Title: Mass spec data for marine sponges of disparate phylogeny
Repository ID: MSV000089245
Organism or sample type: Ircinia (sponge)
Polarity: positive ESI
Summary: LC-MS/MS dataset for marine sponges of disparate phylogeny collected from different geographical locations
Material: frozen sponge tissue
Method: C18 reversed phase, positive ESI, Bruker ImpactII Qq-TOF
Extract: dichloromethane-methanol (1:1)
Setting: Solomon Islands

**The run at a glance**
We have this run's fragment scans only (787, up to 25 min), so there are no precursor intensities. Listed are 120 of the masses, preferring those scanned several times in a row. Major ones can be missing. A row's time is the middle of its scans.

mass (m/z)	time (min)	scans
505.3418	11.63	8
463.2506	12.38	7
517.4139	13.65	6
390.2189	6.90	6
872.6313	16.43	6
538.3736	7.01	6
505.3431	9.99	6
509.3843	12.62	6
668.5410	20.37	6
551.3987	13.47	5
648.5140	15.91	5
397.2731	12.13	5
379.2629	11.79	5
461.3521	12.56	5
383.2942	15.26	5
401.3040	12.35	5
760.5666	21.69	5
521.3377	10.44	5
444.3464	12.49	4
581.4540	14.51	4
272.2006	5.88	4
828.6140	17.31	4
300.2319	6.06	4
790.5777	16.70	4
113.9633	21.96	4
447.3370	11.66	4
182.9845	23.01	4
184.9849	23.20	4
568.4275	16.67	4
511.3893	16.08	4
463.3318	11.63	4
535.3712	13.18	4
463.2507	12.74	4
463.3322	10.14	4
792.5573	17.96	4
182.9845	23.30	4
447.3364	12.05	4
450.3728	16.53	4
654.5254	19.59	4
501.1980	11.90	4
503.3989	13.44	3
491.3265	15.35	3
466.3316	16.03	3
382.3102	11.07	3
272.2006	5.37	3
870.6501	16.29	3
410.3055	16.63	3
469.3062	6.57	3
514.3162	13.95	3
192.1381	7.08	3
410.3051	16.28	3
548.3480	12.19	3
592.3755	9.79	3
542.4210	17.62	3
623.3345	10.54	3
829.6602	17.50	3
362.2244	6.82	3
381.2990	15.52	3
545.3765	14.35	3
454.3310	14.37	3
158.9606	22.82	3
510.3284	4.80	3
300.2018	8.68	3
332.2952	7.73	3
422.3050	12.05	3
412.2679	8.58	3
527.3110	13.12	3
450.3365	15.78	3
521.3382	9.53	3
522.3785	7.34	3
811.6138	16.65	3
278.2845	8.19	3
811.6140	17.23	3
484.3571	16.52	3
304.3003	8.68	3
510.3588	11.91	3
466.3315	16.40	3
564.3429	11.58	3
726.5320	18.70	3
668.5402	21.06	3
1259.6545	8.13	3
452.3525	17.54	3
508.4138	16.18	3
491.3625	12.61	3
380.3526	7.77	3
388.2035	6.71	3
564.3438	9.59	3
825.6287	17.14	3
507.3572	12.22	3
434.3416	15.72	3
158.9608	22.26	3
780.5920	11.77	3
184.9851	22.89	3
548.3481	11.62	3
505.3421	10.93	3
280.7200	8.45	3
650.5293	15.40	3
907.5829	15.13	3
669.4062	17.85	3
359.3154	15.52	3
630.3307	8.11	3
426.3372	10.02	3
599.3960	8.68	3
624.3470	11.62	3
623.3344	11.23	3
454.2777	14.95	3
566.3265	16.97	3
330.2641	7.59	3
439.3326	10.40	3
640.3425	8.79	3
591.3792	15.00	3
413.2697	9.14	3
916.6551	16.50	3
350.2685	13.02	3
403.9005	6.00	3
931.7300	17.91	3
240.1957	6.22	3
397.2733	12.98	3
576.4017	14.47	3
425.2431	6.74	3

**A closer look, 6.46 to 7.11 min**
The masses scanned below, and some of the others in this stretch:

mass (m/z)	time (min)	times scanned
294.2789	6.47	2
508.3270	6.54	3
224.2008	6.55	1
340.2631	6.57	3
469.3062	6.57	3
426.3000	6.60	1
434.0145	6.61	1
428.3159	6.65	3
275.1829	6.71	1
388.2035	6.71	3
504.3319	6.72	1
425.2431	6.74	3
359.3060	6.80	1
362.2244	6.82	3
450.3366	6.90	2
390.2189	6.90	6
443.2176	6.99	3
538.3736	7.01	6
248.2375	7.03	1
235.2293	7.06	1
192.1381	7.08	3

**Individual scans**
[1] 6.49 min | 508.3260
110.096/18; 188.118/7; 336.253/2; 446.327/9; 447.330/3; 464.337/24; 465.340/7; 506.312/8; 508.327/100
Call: Losses from the precursor: CO2 to 464.337. By mass alone: 110.096 C7H12N+. Tentative formulas, best first: C28H46NO7+, score 0.41. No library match.

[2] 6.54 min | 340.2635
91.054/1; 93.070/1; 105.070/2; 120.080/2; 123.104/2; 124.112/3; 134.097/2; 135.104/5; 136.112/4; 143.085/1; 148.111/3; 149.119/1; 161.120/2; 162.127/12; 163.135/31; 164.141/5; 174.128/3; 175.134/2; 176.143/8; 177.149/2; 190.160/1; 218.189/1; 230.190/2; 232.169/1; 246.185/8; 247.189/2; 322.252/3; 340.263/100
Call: Likely formula C23H33NO ([M+H]+, ion C23H34NO+). Confidence 0.78.

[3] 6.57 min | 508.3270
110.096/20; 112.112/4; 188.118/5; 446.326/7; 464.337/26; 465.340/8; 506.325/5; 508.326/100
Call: Losses from the precursor: CO2 to 464.337. By mass alone: 112.112 C7H14N+, 110.096 C7H12N+. No formula scored well. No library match.

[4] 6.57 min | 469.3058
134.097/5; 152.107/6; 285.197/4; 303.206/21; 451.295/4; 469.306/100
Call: Losses from the precursor: H2O to 451.295. By mass alone: 134.097 C9H12N+. Tentative formulas, best first: C28H41N2O4+, score 0.79. The first would be C28H40N2O4 as [M+H]+. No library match.

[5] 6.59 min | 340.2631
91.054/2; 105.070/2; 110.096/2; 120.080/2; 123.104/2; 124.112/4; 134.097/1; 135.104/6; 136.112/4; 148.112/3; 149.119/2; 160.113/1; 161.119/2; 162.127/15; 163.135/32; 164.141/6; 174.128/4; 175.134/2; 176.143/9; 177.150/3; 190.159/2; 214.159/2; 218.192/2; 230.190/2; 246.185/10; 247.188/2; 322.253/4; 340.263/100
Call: Likely formula C23H33NO ([M+H]+, ion C23H34NO+). Confidence 0.78.

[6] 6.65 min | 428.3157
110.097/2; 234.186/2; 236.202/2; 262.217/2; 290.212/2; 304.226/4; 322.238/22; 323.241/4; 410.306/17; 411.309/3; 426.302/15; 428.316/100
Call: Likely formula C27H41NO3 ([M+H]+, ion C27H42NO3+). Confidence 0.80.
Possible structures for C27H41NO3 [M+H]+ (probability): Sipeimone, CC1CCC2N(C1)CC1C3CC4C(CC(=O)C5CC(=O)CCC54C)C3CCC1C2(C)O, p=0.10; none of these, p=0.90

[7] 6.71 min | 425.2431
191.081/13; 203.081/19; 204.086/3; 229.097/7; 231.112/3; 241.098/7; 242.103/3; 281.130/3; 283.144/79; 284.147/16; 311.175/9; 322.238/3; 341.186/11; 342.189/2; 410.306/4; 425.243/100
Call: Likely formula C25H32N2O4 ([M+H]+, ion C25H33N2O4+). Confidence 0.94.

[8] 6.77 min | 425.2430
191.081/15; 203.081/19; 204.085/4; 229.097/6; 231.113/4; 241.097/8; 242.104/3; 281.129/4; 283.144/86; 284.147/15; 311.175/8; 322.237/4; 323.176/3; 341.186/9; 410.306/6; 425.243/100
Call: Assigned product ions: 283.144 C17H19N2O2+, 203.081 C11H11N2O2+, 191.081 C10H11N2O2+. Likely formula C25H32N2O4 ([M+H]+, ion C25H33N2O4+). Confidence 0.94.

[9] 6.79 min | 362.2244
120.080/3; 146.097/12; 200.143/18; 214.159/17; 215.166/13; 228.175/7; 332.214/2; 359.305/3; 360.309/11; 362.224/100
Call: Losses from the precursor: CH2O to 332.214. By mass alone: 146.097 C10H12N+, 120.080 C8H10N+. Tentative formulas, best first: C21H33NO2P+, score 0.43; C23H28N3O+, score 0.19; C22H33ClNO+, score 0.13. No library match.

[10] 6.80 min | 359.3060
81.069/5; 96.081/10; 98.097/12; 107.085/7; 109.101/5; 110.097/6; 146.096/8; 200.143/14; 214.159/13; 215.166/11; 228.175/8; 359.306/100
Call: Tentative composition C23H39N2O+. Confidence 0.65.

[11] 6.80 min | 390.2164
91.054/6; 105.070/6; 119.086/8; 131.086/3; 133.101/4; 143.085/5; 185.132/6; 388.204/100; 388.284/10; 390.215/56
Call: By mass alone: 119.086 C9H11+, 105.070 C8H9+, 91.054 C7H7+. Tentative formulas, best first: C24H28N3O2+, score 0.45. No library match.

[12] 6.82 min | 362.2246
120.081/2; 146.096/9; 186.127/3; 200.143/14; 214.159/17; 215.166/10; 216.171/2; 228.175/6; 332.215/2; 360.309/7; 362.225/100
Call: Losses from the precursor: CH2O to 332.215. By mass alone: 146.096 C10H12N+, 120.081 C8H10N+. Tentative formulas, best first: C21H33NO2P+, score 0.55. The first would be C21H32NO2P as [M+H]+. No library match.

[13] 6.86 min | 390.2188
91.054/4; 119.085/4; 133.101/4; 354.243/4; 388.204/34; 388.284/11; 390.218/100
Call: Losses from the precursor: HCl to 354.243. By mass alone: 133.101 C10H13+, 119.085 C9H11+, 91.054 C7H7+. No formula scored well. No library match.

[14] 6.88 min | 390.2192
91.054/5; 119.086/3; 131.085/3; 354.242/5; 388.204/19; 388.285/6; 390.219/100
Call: Losses from the precursor: HCl to 354.242. By mass alone: 131.085 C10H11+, 119.086 C9H11+, 91.054 C7H7+. No formula scored well. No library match.

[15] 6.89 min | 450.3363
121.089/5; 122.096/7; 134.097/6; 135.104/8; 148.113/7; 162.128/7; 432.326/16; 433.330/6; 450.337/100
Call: Assigned ions: 432.326 C30H42NO+, 162.128 C11H16N+, 148.113 C10H14N+, 122.096 C8H12N+. Tentative composition C30H44NO2+. Confidence 0.59.

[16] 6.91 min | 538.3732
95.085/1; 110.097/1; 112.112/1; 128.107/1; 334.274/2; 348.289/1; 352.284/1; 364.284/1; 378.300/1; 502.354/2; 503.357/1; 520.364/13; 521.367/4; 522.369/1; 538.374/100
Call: Tentative composition C30H52NO7+. Confidence 0.69.

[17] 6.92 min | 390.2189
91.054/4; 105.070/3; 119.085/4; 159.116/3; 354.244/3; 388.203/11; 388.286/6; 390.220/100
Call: Losses from the precursor: HCl to 354.244. By mass alone: 159.116 C12H15+, 119.085 C9H11+, 105.070 C8H9+, 91.054 C7H7+. No formula scored well. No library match.

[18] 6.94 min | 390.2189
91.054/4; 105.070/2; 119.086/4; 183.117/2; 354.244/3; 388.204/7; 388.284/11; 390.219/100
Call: Losses from the precursor: HCl to 354.244. By mass alone: 119.086 C9H11+, 105.070 C8H9+, 91.054 C7H7+. No formula scored well. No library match.

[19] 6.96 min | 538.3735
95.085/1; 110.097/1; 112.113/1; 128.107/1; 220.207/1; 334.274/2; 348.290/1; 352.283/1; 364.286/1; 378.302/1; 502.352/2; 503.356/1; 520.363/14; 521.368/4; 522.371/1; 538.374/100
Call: Losses from the precursor: H2O to 520.363, 2 H2O to 502.352. Tentative composition C30H52NO7+. Confidence 0.69.

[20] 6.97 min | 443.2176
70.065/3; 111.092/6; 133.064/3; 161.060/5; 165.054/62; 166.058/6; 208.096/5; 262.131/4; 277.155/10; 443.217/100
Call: Composition C24H31N2O6+; not identified further. Confidence 0.99. Class: Benzodioxoles.

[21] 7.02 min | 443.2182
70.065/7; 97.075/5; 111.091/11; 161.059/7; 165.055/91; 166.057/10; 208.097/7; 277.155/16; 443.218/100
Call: Assigned ions: 277.155 C15H21N2O3+, 165.055 C9H9O3+, 161.059 C10H9O2+, 111.091 C6H11N2+. Composition C24H31N2O6+; not identified further. Confidence 0.99. Class: Benzodioxoles.

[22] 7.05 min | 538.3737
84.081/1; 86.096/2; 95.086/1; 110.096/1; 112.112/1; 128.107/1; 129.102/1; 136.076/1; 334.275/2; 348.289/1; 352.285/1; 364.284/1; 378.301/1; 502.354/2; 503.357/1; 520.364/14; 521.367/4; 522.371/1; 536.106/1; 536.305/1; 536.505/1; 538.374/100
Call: Tentative composition C30H52NO7+. Confidence 0.65.

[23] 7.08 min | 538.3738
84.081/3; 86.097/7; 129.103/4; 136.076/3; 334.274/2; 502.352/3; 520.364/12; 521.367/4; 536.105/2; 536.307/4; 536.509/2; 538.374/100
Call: Peaks explained: 520.364 C30H50NO6+, 86.097 C5H12N+. Tentative composition C30H52NO7+. Confidence 0.65.

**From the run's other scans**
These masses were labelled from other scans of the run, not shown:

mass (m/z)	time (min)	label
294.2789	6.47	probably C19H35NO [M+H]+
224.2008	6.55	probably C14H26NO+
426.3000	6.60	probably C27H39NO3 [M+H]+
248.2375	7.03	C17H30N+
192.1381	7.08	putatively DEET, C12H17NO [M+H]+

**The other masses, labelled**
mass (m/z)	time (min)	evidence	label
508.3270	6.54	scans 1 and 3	no label
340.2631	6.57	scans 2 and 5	probably C23H33NO [M+H]+
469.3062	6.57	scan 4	no label
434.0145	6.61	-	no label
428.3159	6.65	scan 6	probably C27H41NO3 [M+H]+
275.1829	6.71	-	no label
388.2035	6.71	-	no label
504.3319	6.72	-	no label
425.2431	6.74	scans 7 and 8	probably C25H32N2O4 [M+H]+
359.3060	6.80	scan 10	tentatively C23H39N2O+
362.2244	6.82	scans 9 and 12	no label
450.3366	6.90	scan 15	tentatively C30H44NO2+
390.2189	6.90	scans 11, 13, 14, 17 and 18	no label
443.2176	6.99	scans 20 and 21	C24H31N2O6+
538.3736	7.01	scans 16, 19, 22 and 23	tentatively C30H52NO7+
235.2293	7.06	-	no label